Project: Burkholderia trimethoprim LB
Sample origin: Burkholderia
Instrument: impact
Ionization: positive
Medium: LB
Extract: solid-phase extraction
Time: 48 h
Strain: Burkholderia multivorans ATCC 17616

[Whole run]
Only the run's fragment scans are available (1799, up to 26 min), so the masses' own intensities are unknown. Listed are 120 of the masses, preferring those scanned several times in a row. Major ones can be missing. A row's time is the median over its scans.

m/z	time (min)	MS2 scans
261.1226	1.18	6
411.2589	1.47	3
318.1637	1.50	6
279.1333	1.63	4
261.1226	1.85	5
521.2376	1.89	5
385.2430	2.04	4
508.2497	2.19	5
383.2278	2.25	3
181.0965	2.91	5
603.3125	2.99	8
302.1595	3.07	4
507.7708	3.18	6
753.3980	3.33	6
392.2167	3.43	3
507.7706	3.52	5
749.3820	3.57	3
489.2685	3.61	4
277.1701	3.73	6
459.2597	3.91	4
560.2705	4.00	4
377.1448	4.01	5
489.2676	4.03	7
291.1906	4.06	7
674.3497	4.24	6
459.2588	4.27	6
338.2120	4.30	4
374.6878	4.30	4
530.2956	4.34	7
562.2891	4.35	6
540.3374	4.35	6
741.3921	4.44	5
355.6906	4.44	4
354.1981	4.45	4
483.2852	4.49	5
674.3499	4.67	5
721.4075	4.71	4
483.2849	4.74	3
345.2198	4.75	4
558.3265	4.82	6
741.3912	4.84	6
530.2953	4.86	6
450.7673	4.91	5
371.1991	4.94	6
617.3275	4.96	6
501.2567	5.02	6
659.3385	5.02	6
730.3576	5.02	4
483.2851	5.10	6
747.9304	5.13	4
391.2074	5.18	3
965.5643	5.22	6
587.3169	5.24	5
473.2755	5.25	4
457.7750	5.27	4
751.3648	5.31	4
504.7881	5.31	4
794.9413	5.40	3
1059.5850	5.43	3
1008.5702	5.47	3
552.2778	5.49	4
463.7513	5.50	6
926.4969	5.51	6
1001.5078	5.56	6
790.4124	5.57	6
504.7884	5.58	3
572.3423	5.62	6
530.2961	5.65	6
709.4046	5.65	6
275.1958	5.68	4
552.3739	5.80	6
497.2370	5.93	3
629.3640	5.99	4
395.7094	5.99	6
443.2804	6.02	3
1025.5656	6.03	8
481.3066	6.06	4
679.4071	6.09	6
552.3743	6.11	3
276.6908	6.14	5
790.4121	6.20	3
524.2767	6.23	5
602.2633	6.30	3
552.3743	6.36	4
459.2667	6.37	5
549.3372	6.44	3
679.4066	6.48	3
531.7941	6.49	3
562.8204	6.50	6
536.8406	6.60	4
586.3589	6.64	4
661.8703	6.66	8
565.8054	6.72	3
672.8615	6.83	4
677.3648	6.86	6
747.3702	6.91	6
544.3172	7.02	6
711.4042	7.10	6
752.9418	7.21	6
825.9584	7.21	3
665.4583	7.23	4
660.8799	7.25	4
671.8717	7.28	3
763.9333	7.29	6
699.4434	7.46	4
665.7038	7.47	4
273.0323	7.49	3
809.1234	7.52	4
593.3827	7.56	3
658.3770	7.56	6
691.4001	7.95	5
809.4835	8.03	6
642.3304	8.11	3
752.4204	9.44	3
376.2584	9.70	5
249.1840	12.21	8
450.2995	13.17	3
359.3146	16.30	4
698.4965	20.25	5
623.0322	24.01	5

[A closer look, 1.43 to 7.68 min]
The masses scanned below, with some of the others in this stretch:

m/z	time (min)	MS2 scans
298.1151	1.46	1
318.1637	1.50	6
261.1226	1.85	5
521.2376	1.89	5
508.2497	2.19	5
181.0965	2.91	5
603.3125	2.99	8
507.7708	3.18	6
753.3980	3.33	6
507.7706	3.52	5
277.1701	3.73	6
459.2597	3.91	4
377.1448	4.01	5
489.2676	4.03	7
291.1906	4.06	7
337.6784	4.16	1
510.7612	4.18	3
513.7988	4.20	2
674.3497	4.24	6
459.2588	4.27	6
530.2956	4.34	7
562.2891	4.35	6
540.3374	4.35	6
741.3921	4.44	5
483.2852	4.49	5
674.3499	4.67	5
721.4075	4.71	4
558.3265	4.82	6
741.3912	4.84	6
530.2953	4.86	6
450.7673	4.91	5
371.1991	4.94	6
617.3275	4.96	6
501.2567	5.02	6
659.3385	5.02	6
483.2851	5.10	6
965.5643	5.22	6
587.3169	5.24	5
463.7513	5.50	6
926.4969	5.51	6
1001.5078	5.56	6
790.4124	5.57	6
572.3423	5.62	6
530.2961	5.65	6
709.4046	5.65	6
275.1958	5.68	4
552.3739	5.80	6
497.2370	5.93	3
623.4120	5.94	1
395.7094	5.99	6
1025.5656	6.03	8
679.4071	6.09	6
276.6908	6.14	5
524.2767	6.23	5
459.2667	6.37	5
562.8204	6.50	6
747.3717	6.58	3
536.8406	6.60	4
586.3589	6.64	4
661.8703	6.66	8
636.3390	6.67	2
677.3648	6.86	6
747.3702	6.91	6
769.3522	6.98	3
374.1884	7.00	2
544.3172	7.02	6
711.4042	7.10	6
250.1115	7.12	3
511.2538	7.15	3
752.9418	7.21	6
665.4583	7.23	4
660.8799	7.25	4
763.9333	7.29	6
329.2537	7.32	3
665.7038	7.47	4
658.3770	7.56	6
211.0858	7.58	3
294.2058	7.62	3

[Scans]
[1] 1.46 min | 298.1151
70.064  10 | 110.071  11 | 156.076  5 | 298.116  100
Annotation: The ion is C14H17N3NaO3+. Likely class: Carboxylic acids and derivatives. This ion alone may not settle the call.
Peaks: 298.116 C14H17N3NaO3+ precursor; 156.076 C6H10N3O2+; 110.071 C5H8N3+; 70.064 C4H8N+

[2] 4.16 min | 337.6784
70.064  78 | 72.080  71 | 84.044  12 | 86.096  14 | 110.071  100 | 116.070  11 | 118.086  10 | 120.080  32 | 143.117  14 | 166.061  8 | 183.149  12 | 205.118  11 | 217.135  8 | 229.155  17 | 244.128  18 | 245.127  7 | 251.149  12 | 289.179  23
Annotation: Small ions: 118.086 C5H12NO2+, 116.070 C5H10NO2+, 110.071 C5H8N3+, 84.044 C4H6NO+. Possible markers: 110.071 (histidine immonium). No confident formula. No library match.

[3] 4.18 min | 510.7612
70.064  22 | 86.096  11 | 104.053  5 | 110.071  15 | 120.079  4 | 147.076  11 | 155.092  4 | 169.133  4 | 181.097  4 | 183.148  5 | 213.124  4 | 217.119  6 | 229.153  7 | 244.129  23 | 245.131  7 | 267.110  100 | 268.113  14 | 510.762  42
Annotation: Small ions: 147.076 C5H11N2O3+, 110.071 C5H8N3+. Possible markers: 110.071 (histidine immonium). No confident formula. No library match.

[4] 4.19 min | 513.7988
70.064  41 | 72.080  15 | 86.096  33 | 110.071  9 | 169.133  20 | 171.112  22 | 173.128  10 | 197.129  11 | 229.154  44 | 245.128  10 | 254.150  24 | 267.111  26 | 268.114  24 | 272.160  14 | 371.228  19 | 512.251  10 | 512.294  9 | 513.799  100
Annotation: Small ions: 173.128 C8H17N2O2+, 171.112 C8H15N2O2+, 169.133 C9H17N2O+, 110.071 C5H8N3+, 86.096 C5H12N+, 72.080 C4H10N+. Possible markers: 110.071 (histidine immonium), 86.096 (leucine or isoleucine immonium). No confident formula. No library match.

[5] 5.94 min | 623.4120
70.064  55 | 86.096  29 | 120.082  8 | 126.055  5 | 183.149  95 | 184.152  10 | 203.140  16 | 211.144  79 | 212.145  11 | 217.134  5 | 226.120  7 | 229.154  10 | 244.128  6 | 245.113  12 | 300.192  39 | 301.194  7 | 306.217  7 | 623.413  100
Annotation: Ion C31H55N6O7+, likely [M+H]+ of C31H54N6O7; structure open.
Peaks: 623.413 C31H55N6O7+ precursor; 306.217 C17H28N3O2+; 244.128 C10H18N3O4+; 126.055 C6H8NO2+; 86.096 C5H12N+; 70.064 C4H8N+

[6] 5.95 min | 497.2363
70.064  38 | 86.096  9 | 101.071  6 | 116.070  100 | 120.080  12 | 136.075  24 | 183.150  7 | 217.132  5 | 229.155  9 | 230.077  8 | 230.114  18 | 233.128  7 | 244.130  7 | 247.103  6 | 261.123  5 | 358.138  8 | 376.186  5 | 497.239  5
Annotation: The ion is C26H33N4O6+. Possibly formed in the source.
Peaks: 497.239 C26H33N4O6+ precursor; 376.186 C19H26N3O5+; 358.138 C18H20N3O5+; 261.123 C14H17N2O3+; 247.103 C8H15N4O5+; 233.128 C13H17N2O2+; 230.077 C8H12N3O5+; 217.132 C13H17N2O+; 136.075 C8H10NO+; 116.070 C5H10NO2+; 101.071 C4H9N2O+; 86.096 C5H12N+; 70.064 C4H8N+

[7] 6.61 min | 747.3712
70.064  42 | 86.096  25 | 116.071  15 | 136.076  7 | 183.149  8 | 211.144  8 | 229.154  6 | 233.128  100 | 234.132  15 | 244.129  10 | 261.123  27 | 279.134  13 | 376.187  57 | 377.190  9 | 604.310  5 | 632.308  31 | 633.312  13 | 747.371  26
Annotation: Ion C39H51N6O9+, likely [M+H]+ of C39H50N6O9; structure open. Likely class: Polypeptides.
Possible structures for C39H50N6O9 [M+H]+ (probability): 0.16 CC(C)CC(NC(=O)C(Cc1ccccc1)NC(=O)C1CCC(=O)N1)C(=O)N1CCCC1C(=O)NC(Cc1ccc(O)cc1)C(=O)N1CCCC1C(=O)O (in silico); 0.84 something else
Peaks: 747.371 C39H51N6O9+ precursor; 604.310 C33H42N5O6+; 279.134 C15H15N6+; 261.123 C14H17N2O3+; 244.129 C10H18N3O4+; 233.128 C13H17N2O2+; 136.076 C8H10NO+; 116.071 C5H10NO2+; 86.096 C5H12N+; 70.064 C4H8N+

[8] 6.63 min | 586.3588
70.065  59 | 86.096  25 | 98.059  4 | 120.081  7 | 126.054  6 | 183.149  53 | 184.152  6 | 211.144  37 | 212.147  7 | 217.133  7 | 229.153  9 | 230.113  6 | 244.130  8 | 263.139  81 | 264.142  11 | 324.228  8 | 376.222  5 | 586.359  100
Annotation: Ion C31H48N5O6+, likely [M+H]+ of C31H47N5O6; structure open.
Possible structures for C31H47N5O6 [M+H]+ (probability): 0.27 CC(C)CC(N)C(=O)N1CCCC1C(=O)NC(CC(C)C)C(=O)N1CCCC1C(=O)NC(Cc1ccccc1)C(=O)O; 0.06 CCC(C)C(NC(=O)C1CCCN1C(=O)C(N)CC(C)C)C(=O)N1CCCC1C(=O)NC(Cc1ccccc1)C(=O)O (in silico); 0.03 CCC(C)C(N)C(=O)N1CCCC1C(=O)NC(CC(C)C)C(=O)N1CCCC1C(=O)NC(Cc1ccccc1)C(=O)O (in silico); 0.64 something else
Peaks: 586.359 C31H48N5O6+ precursor; 376.222 C20H30N3O4+; 263.139 C14H19N2O3+; 230.113 C9H16N3O4+; 217.133 C13H17N2O+; 126.054 C6H8NO2+; 98.059 C5H8NO+; 86.096 C5H12N+; 70.065 C4H8N+

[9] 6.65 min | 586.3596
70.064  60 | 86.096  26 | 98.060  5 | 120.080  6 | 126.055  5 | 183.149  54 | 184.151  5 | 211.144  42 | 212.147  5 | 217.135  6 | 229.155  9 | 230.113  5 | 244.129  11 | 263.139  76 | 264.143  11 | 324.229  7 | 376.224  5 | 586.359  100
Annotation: Ion C31H48N5O6+, likely [M+H]+ of C31H47N5O6; structure open.
Possible structures for C31H47N5O6 [M+H]+ (probability): 0.27 CC(C)CC(N)C(=O)N1CCCC1C(=O)NC(CC(C)C)C(=O)N1CCCC1C(=O)NC(Cc1ccccc1)C(=O)O; 0.06 CCC(C)C(NC(=O)C1CCCN1C(=O)C(N)CC(C)C)C(=O)N1CCCC1C(=O)NC(Cc1ccccc1)C(=O)O (in silico); 0.03 CCC(C)C(N)C(=O)N1CCCC1C(=O)NC(CC(C)C)C(=O)N1CCCC1C(=O)NC(Cc1ccccc1)C(=O)O (in silico); 0.64 something else
Peaks: 586.359 C31H48N5O6+ precursor; 263.139 C14H19N2O3+; 230.113 C9H16N3O4+; 126.055 C6H8NO2+; 98.060 C5H8NO+; 86.096 C5H12N+; 70.064 C4H8N+

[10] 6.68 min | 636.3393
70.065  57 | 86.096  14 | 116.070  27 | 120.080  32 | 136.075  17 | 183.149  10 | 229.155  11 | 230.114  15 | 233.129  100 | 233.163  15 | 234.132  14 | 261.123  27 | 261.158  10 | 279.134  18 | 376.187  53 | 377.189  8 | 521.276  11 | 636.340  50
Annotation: Ion C34H46N5O7+, likely [M+H]+ of C34H45N5O7; structure open.
Possible structures for C34H45N5O7 [M+H]+ (probability): 0.07 CCC(C)C(NC(=O)C(N)Cc1ccccc1)C(=O)N1CCCC1C(=O)NC(Cc1ccc(O)cc1)C(=O)N1CCCC1C(=O)O (in silico); 0.03 CC(C)CC(NC(=O)C(N)Cc1ccccc1)C(=O)N1CCCC1C(=O)NC(Cc1ccc(O)cc1)C(=O)N1CCCC1C(=O)O (in silico); 0.90 something else
Peaks: 636.340 C34H46N5O7+ precursor; 376.187 C19H26N3O5+; 261.158 C15H21N2O2+; 261.123 C14H17N2O3+; 233.163 C12H19N5+•; 233.129 C13H17N2O2+; 136.075 C8H10NO+; 116.070 C5H10NO2+; 86.096 C5H12N+; 70.065 C4H8N+

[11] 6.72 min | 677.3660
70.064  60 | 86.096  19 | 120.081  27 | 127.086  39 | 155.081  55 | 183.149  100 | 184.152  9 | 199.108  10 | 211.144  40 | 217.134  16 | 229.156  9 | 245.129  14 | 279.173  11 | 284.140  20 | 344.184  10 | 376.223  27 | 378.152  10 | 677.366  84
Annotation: Ion C36H49N6O7+, likely [M+H]+ of C36H48N6O7; structure open. Likely class: Polypeptides.
Possible structures for C36H48N6O7 [M+H]+ (probability): 0.11 CC(C)CC(NC(=O)C1CCCN1C(=O)C(Cc1ccccc1)NC(=O)C1CCCN1C(=O)CN)C(=O)NC(Cc1ccccc1)C(=O)O (in silico); 0.05 CCC(C)C(NC(=O)C1CCCN1C(=O)C(Cc1ccccc1)NC(=O)C1CCCN1C(=O)CN)C(=O)NC(Cc1ccccc1)C(=O)O (in silico); 0.84 something else
Peaks: 677.366 C36H49N6O7+ precursor; 376.223 C22H32O5+•; 344.184 C20H26NO4+; 284.140 C18H20O3+•; 279.173 C20H23O+; 245.129 C14H17N2O2+; 217.134 C13H17N2O+; 155.081 C7H11N2O2+; 127.086 C6H11N2O+; 86.096 C5H12N+; 70.064 C4H8N+

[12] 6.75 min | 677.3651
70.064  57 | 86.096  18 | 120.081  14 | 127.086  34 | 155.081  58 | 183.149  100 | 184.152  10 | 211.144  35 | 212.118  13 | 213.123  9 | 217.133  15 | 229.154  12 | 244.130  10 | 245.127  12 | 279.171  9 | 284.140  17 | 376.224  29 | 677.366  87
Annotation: Ion C36H49N6O7+, likely [M+H]+ of C36H48N6O7; structure open. Likely class: Polypeptides.
Possible structures for C36H48N6O7 [M+H]+ (probability): 0.11 CC(C)CC(NC(=O)C1CCCN1C(=O)C(Cc1ccccc1)NC(=O)C1CCCN1C(=O)CN)C(=O)NC(Cc1ccccc1)C(=O)O (in silico); 0.05 CCC(C)C(NC(=O)C1CCCN1C(=O)C(Cc1ccccc1)NC(=O)C1CCCN1C(=O)CN)C(=O)NC(Cc1ccccc1)C(=O)O (in silico); 0.84 something else
Peaks: 677.366 C36H49N6O7+ precursor; 284.140 C18H20O3+•; 245.127 C14H17N2O2+; 217.133 C13H17N2O+; 213.123 C10H17N2O3+; 212.118 C13H14N3+; 155.081 C7H11N2O2+; 127.086 C6H11N2O+; 86.096 C5H12N+; 70.064 C4H8N+

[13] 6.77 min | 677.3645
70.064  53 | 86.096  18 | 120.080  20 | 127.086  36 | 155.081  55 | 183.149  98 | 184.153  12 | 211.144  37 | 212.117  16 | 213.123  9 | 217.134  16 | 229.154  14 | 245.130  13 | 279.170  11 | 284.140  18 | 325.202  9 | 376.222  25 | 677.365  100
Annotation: Ion C36H49N6O7+, likely [M+H]+ of C36H48N6O7; structure open. Likely class: Polypeptides.
Possible structures for C36H48N6O7 [M+H]+ (probability): 0.11 CC(C)CC(NC(=O)C1CCCN1C(=O)C(Cc1ccccc1)NC(=O)C1CCCN1C(=O)CN)C(=O)NC(Cc1ccccc1)C(=O)O (in silico); 0.05 CCC(C)C(NC(=O)C1CCCN1C(=O)C(Cc1ccccc1)NC(=O)C1CCCN1C(=O)CN)C(=O)NC(Cc1ccccc1)C(=O)O (in silico); 0.84 something else
Peaks: 677.365 C36H49N6O7+ precursor; 376.222 C20H30N3O4+; 325.202 C19H25N4O+; 284.140 C18H20O3+•; 279.170 C15H23N2O3+; 217.134 C13H17N2O+; 213.123 C10H17N2O3+; 212.117 C13H14N3+; 155.081 C7H11N2O2+; 127.086 C6H11N2O+; 86.096 C5H12N+; 70.064 C4H8N+

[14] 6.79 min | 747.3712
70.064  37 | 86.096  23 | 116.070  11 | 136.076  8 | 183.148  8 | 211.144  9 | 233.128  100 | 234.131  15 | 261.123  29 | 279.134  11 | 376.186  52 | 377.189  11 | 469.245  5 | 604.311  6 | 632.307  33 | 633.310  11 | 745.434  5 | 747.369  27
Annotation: Ion C39H51N6O9+, likely [M+H]+ of C39H50N6O9; structure open. Likely class: Polypeptides.
Possible structures for C39H50N6O9 [M+H]+ (probability): 0.16 CC(C)CC(NC(=O)C(Cc1ccccc1)NC(=O)C1CCC(=O)N1)C(=O)N1CCCC1C(=O)NC(Cc1ccc(O)cc1)C(=O)N1CCCC1C(=O)O (in silico); 0.84 something else
Peaks: 747.369 C39H51N6O9+ precursor; 632.307 C34H42N5O7+; 604.311 C33H42N5O6+; 376.186 C19H26N3O5+; 279.134 C15H15N6+; 261.123 C14H17N2O3+; 233.128 C13H17N2O2+; 136.076 C8H10NO+; 116.070 C5H10NO2+; 86.096 C5H12N+; 70.064 C4H8N+

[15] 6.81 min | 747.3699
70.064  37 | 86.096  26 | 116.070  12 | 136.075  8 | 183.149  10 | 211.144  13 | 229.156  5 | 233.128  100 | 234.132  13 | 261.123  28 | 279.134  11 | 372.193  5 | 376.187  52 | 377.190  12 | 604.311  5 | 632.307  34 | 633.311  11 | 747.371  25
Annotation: Ion C39H51N6O9+, likely [M+H]+ of C39H50N6O9; structure open. Likely class: Polypeptides.
Possible structures for C39H50N6O9 [M+H]+ (probability): 0.16 CC(C)CC(NC(=O)C(Cc1ccccc1)NC(=O)C1CCC(=O)N1)C(=O)N1CCCC1C(=O)NC(Cc1ccc(O)cc1)C(=O)N1CCCC1C(=O)O (in silico); 0.84 something else
Peaks: 747.371 C39H51N6O9+ precursor; 604.311 C33H42N5O6+; 376.187 C21H28O6+•; 279.134 C15H15N6+; 261.123 C14H17N2O3+; 233.128 C13H17N2O2+; 136.075 C8H10NO+; 116.070 C5H10NO2+; 86.096 C5H12N+; 70.064 C4H8N+

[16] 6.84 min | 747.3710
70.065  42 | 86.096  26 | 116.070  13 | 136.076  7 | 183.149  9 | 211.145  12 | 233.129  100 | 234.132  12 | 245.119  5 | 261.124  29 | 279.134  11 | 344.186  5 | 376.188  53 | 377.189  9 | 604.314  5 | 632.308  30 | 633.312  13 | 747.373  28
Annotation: Ion C39H51N6O9+, likely [M+H]+ of C39H50N6O9; structure open. Likely class: Polypeptides.
Possible structures for C39H50N6O9 [M+H]+ (probability): 0.16 CC(C)CC(NC(=O)C(Cc1ccccc1)NC(=O)C1CCC(=O)N1)C(=O)N1CCCC1C(=O)NC(Cc1ccc(O)cc1)C(=O)N1CCCC1C(=O)O (in silico); 0.84 something else
Peaks: 747.373 C39H51N6O9+ precursor; 344.186 C21H22N5+; 279.134 C15H15N6+; 233.129 C13H17N2O2+; 136.076 C8H10NO+; 116.070 C5H10NO2+; 86.096 C5H12N+; 70.065 C4H8N+

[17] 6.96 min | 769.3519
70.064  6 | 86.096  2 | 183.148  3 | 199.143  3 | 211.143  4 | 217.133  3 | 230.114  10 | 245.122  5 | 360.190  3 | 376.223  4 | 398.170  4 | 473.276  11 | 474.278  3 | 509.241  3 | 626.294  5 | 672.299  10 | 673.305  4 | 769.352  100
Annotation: Comes out with scan 14, and together they fit one molecule, C39H50N6O9, as [M+H]+ there and [M+Na]+ here. The ion is then C39H50N6NaO9+.
Peaks: 769.352 C39H50N6NaO9+ precursor; 672.299 C34H43N5NaO8+ loss of C5H7NO; 473.276 C28H38N2NaO3+; 398.170 C21H24N3O5+; 245.122 C7H18N4NaO4+; 217.133 C13H17N2O+; 199.143 C10H19N2O2+; 86.096 C5H12N+; 70.064 C4H8N+

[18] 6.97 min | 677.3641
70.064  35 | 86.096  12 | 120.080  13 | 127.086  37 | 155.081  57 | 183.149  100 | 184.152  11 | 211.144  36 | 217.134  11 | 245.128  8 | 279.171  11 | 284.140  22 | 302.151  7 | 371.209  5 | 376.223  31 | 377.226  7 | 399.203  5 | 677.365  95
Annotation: Ion C36H49N6O7+, likely [M+H]+ of C36H48N6O7; structure open. Likely class: Polypeptides.
Possible structures for C36H48N6O7 [M+H]+ (probability): 0.11 CC(C)CC(NC(=O)C1CCCN1C(=O)C(Cc1ccccc1)NC(=O)C1CCCN1C(=O)CN)C(=O)NC(Cc1ccccc1)C(=O)O (in silico); 0.05 CCC(C)C(NC(=O)C1CCCN1C(=O)C(Cc1ccccc1)NC(=O)C1CCCN1C(=O)CN)C(=O)NC(Cc1ccccc1)C(=O)O (in silico); 0.84 something else
Peaks: 677.365 C36H49N6O7+ precursor; 376.223 C22H32O5+•; 284.140 C18H20O3+•; 245.128 C14H17N2O2+; 217.134 C13H17N2O+; 155.081 C7H11N2O2+; 127.086 C6H11N2O+; 86.096 C5H12N+; 70.064 C4H8N+

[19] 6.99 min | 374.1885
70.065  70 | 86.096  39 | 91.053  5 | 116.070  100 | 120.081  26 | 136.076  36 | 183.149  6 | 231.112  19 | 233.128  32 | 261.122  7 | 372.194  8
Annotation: Ion C20H28N3O2S+; neutral C20H27N3O2S, RDBE 9; structure open.
Peaks: 233.128 C13H17N2O2+; 231.112 C13H15N2O2+; 136.076 C8H10NO+; 116.070 C5H10NO2+; 91.053 C7H7+; 86.096 C5H12N+; 70.065 C4H8N+

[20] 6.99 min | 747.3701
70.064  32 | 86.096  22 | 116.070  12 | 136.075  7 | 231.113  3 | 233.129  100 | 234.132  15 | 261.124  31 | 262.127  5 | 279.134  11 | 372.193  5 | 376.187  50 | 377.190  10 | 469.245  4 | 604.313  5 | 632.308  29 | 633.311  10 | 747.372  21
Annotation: Ion C39H51N6O9+, likely [M+H]+ of C39H50N6O9; structure open. Likely class: Polypeptides.
Possible structures for C39H50N6O9 [M+H]+ (probability): 0.16 CC(C)CC(NC(=O)C(Cc1ccccc1)NC(=O)C1CCC(=O)N1)C(=O)N1CCCC1C(=O)NC(Cc1ccc(O)cc1)C(=O)N1CCCC1C(=O)O (in silico); 0.84 something else
Peaks: 747.372 C39H51N6O9+ precursor; 279.134 C15H15N6+; 261.124 C14H17N2O3+; 233.129 C13H17N2O2+; 136.075 C8H10NO+; 116.070 C5H10NO2+; 86.096 C5H12N+; 70.064 C4H8N+

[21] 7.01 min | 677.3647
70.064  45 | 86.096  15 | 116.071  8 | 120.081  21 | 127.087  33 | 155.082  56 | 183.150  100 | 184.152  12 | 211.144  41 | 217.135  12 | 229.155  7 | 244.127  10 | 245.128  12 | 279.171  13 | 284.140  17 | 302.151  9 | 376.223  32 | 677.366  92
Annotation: Ion C36H49N6O7+, likely [M+H]+ of C36H48N6O7; structure open. Likely class: Polypeptides.
Possible structures for C36H48N6O7 [M+H]+ (probability): 0.11 CC(C)CC(NC(=O)C1CCCN1C(=O)C(Cc1ccccc1)NC(=O)C1CCCN1C(=O)CN)C(=O)NC(Cc1ccccc1)C(=O)O (in silico); 0.05 CCC(C)C(NC(=O)C1CCCN1C(=O)C(Cc1ccccc1)NC(=O)C1CCCN1C(=O)CN)C(=O)NC(Cc1ccccc1)C(=O)O (in silico); 0.84 something else
Peaks: 677.366 C36H49N6O7+ precursor; 376.223 C22H32O5+•; 284.140 C18H20O3+•; 245.128 C14H17N2O2+; 155.082 C7H11N2O2+; 127.087 C6H11N2O+; 116.071 C5H10NO2+; 86.096 C5H12N+; 70.064 C4H8N+

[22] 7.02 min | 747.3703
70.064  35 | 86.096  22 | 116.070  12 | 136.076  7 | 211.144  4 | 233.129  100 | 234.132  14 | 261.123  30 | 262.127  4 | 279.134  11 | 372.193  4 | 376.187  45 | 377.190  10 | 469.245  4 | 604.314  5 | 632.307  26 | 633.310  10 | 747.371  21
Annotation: Ion C39H51N6O9+, likely [M+H]+ of C39H50N6O9; structure open. Likely class: Polypeptides.
Possible structures for C39H50N6O9 [M+H]+ (probability): 0.16 CC(C)CC(NC(=O)C(Cc1ccccc1)NC(=O)C1CCC(=O)N1)C(=O)N1CCCC1C(=O)NC(Cc1ccc(O)cc1)C(=O)N1CCCC1C(=O)O (in silico); 0.84 something else
Peaks: 747.371 C39H51N6O9+ precursor; 632.307 C34H42N5O7+; 279.134 C15H15N6+; 261.123 C14H17N2O3+; 233.129 C13H17N2O2+; 136.076 C8H10NO+; 116.070 C5H10NO2+; 86.096 C5H12N+; 70.064 C4H8N+

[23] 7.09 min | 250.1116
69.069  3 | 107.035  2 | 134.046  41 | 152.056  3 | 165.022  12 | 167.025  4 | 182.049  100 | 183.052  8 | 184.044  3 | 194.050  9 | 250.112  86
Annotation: Ion C11H16N5S+, likely [M+H]+ of C11H15N5S; structure open. Likely class: Imidazopyrimidines.
Possible structures for C11H15N5S [M+H]+ (probability): 0.34 N-(3-methylbut-2-enyl)-2-methylsulfanyl-7H-purin-6-amine, CSc1nc(NCC=C(C)C)c2[nH]cnc2n1; 0.66 something else
Peaks: 250.112 C11H16N5S+ precursor; 194.050 C7H8N5S+ loss of C4H8; 182.049 C6H8N5S+ loss of C5H8; 165.022 C6H5N4S+ loss of C5H11N; 134.046 C5H4N5+

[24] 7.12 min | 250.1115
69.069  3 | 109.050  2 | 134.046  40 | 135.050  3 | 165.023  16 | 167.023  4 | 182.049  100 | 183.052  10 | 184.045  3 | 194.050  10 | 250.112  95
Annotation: Ion C11H16N5S+, likely [M+H]+ of C11H15N5S; structure open. Likely class: Imidazopyrimidines.
Possible structures for C11H15N5S [M+H]+ (probability): 0.34 N-(3-methylbut-2-enyl)-2-methylsulfanyl-7H-purin-6-amine, CSc1nc(NCC=C(C)C)c2[nH]cnc2n1; 0.66 something else
Peaks: 250.112 C11H16N5S+ precursor; 194.050 C7H8N5S+ loss of C4H8; 182.049 C6H8N5S+ loss of C5H8; 165.023 C6H5N4S+ loss of C5H11N; 134.046 C5H4N5+

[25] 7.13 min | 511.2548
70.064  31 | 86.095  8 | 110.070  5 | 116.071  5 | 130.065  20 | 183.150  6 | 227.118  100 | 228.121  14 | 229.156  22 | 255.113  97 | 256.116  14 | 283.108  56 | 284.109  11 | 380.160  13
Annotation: Ion C27H35N4O6+, likely [M+H]+ of C27H34N4O6; structure open.
Peaks: 380.160 C21H22N3O4+; 255.113 C15H15N2O2+; 227.118 C14H15N2O+; 130.065 C9H8N+; 116.071 C5H10NO2+; 110.070 C5H8N3+; 86.095 C5H12N+; 70.064 C4H8N+

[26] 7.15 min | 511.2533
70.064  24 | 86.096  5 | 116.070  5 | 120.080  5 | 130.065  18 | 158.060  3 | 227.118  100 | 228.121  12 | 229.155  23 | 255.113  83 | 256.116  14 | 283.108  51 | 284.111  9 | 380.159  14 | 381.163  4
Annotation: Ion C27H35N4O6+, likely [M+H]+ of C27H34N4O6; structure open.
Peaks: 380.159 C21H22N3O4+; 227.118 C14H15N2O+; 130.065 C9H8N+; 116.070 C5H10NO2+; 86.096 C5H12N+; 70.064 C4H8N+

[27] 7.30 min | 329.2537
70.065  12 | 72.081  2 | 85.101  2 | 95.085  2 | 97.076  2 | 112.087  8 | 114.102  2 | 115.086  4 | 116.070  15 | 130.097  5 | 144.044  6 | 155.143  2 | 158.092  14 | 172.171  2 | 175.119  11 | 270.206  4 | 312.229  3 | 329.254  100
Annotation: C10:0 N-Acyl Arginine, C16H32N4O3, [M+H]+, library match (level 2). SMILES CCCCCCCCCC(=O)NC(CCCN=C(N)N)C(=O)O.
Peaks: 329.254 C16H33N4O3+ precursor; 270.206 C15H28NO3+ from *CCCC(NC(=O)CCCCCCCCC)C(=O)O; 175.119 C6H15N4O2+ from *NC(CCCN=C(N)N)C(=O)O; 158.092 C6H12N3O2+ from *C(CCCN=C(N)N)C(=O)O; 155.143 C10H19O+ from *C(=O)CCCCCCCCC; 130.097 C5H12N3O+; 116.070 C5H10NO2+; 115.086 C5H11N2O+; 114.102 C5H12N3+; 112.087 C5H10N3+; 97.076 C5H9N2+; 95.085 C7H11+; 85.101 C6H13+ from *CCCCCC; 72.081 C4H10N+; 70.065 C4H8N+

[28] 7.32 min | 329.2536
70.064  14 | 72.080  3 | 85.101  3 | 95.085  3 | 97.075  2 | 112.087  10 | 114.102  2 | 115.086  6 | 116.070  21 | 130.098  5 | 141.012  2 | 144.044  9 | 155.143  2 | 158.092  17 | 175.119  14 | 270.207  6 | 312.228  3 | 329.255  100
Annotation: Neutral formula C16H32N4O3 ([M+H]+); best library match C10:0 N-Acyl Arginine, SMILES CCCCCCCCCC(=O)NC(CCCN=C(N)N)C(=O)O.
Peaks: 329.255 C16H33N4O3+ precursor; 175.119 C6H15N4O2+ from *NC(CCCN=C(N)N)C(=O)O; 158.092 C6H12N3O2+ from *C(CCCN=C(N)N)C(=O)O; 155.143 C10H19O+ from *C(=O)CCCCCCCCC; 130.098 C5H12N3O+; 116.070 C5H10NO2+; 115.086 C5H11N2O+; 114.102 C5H12N3+; 112.087 C5H10N3+; 97.075 C5H9N2+; 95.085 C7H11+; 85.101 C6H13+ from *CCCCCC; 72.080 C4H10N+; 70.064 C4H8N+

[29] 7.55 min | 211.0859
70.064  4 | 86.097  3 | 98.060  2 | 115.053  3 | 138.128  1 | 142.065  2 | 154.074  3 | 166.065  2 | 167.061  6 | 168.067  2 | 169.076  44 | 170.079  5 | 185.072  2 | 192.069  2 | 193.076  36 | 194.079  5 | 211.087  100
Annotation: [M+H]+, C13H10N2O, c12ccccc1[nH]c1c(C(C)=O)nccc12, 1-acetyl beta carboline [level 2]. Compound class: Harmala alkaloids.
Peaks: 211.087 C13H11N2O+ precursor; 193.076 C13H9N2+ loss of H2O; 169.076 C11H9N2+ loss of C2H2O; 167.061 C11H7N2+ loss of C2H4O; 166.065 C12H8N+ loss of CH3NO

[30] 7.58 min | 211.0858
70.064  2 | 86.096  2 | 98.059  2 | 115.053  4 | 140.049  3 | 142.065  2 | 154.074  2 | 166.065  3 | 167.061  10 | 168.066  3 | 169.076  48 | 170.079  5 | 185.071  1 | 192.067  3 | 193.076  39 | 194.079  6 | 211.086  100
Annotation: Neutral formula C13H10N2O ([M+H]+); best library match 1-acetyl beta carboline, SMILES CC(=O)c1nccc2c1[nH]c1ccccc12. Belongs to Harmala alkaloids.
Peaks: 211.086 C13H11N2O+ precursor; 193.076 C13H9N2+ loss of H2O; 185.071 C11H9N2O+ loss of C2H2; 169.076 C11H9N2+ loss of C2H2O; 167.061 C11H7N2+ loss of C2H4O; 166.065 C12H8N+ loss of CH3NO

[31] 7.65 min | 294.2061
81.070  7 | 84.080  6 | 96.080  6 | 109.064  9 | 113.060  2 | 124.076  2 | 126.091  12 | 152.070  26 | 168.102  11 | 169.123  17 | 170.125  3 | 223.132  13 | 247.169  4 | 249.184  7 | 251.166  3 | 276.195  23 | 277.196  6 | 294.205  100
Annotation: Ion C17H28NO3+, likely [M+H]+ of C17H27NO3; structure open. Likely class: Pyrans.
Peaks: 294.205 C17H28NO3+ precursor; 276.195 C17H26NO2+ loss of H2O; 249.184 C16H25O2+ loss of CH3NO; 247.169 C16H23O2+ loss of CH5NO; 223.132 C13H19O3+ loss of C4H9N; 169.123 C10H17O2+; 168.102 C9H14NO2+; 152.070 C8H10NO2+; 126.091 C7H12NO+; 124.076 C7H10NO+; 113.060 C6H9O2+; 109.064 C7H9O+; 96.080 C6H10N+; 84.080 C5H10N+; 81.070 C6H9+

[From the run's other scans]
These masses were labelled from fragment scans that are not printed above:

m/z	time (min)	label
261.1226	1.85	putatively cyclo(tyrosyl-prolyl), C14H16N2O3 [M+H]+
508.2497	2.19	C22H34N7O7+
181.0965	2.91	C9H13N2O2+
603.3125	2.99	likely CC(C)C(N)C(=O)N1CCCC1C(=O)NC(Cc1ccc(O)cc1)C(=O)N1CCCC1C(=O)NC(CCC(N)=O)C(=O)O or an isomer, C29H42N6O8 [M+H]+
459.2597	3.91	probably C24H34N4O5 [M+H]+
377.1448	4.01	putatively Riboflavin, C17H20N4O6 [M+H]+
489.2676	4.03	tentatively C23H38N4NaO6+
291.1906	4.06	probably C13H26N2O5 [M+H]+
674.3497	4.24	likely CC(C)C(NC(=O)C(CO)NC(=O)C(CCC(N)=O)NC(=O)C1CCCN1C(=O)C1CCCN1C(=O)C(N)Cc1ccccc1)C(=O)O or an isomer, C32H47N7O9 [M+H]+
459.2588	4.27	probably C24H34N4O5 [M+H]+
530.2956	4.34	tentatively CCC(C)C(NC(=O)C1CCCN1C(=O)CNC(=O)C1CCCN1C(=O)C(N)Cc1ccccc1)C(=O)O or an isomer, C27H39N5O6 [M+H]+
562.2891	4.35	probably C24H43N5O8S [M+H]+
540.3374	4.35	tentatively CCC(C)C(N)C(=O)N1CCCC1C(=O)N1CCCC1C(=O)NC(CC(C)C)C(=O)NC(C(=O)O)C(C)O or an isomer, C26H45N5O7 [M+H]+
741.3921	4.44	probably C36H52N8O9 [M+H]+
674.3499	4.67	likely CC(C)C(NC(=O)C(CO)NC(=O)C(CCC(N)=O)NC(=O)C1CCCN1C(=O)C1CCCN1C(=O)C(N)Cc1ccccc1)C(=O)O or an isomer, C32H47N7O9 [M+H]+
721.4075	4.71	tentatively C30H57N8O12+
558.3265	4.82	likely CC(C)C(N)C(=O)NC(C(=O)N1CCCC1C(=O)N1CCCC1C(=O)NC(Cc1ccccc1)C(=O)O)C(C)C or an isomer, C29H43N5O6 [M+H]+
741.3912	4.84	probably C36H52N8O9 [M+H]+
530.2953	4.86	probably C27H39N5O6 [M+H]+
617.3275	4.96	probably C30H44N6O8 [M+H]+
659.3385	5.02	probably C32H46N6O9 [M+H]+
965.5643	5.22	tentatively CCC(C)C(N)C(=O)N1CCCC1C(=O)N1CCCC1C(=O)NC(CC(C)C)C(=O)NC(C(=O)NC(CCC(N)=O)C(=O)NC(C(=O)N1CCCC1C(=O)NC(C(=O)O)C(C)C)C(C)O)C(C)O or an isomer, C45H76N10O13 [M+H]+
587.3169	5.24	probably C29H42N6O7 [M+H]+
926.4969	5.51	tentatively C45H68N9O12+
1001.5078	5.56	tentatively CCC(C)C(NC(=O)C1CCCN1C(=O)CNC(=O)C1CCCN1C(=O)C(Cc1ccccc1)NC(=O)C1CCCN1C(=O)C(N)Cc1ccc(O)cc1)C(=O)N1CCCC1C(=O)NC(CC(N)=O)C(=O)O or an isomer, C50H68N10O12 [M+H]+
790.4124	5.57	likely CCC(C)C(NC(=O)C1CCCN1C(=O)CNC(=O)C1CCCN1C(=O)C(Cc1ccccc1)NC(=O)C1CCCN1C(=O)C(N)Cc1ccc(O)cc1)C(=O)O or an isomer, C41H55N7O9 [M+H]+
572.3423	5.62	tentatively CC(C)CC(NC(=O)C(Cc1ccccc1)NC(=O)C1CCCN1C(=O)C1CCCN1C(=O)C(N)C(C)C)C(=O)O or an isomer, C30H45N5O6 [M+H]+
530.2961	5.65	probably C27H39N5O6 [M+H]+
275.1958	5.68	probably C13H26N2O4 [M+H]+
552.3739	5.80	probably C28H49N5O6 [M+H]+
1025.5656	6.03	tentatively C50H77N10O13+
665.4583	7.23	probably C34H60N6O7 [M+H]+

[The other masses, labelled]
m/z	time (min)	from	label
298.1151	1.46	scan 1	probably C14H17N3NaO3+
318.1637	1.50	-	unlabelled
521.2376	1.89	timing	probably [2M+H]+ of the molecule that gives 261.1226 (putatively cyclo(tyrosyl-prolyl))
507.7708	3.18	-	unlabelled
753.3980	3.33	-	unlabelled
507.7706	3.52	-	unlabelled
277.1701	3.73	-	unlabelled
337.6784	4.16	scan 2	unlabelled
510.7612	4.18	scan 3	unlabelled
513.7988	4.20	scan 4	unlabelled
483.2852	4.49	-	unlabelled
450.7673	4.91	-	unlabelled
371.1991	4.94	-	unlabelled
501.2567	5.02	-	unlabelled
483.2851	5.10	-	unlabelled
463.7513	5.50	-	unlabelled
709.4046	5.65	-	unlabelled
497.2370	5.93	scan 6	probably C26H33N4O6+
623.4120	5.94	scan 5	probably C31H54N6O7 [M+H]+
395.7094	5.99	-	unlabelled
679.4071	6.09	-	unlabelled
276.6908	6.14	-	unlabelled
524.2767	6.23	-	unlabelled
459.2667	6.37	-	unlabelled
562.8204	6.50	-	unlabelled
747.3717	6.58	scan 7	probably C39H50N6O9 [M+H]+
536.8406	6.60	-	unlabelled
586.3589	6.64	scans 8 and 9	probably C31H47N5O6 [M+H]+
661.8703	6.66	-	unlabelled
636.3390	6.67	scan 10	probably C34H45N5O7 [M+H]+
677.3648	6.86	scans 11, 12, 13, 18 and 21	probably C36H48N6O7 [M+H]+
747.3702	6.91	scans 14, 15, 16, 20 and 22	probably C39H50N6O9 [M+H]+
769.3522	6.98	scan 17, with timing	probably [M+Na]+ of the molecule that gives 747.3702 (C39H50N6O9)
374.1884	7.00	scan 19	C20H28N3O2S+
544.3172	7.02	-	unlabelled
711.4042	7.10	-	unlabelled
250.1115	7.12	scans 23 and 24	probably C11H15N5S [M+H]+
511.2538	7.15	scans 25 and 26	probably C27H34N4O6 [M+H]+
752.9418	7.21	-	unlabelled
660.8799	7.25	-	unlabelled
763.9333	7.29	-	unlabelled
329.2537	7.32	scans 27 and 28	putatively C10:0 N-Acyl Arginine, C16H32N4O3 [M+H]+
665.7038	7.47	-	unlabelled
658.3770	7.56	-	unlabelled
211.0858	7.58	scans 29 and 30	putatively 1-acetyl beta carboline, C13H10N2O [M+H]+
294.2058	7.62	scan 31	probably C17H27NO3 [M+H]+

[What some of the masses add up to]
- At 1.85 min, 2 masses probably come from one molecule, putatively cyclo(tyrosyl-prolyl) (C14H16N2O3): 261.1226 [M+H]+ and 521.2376 [2M+H]+.
- At 6.91 min, 2 masses probably come from one molecule, C39H50N6O9: 747.3702 [M+H]+ and 769.3522 [M+Na]+.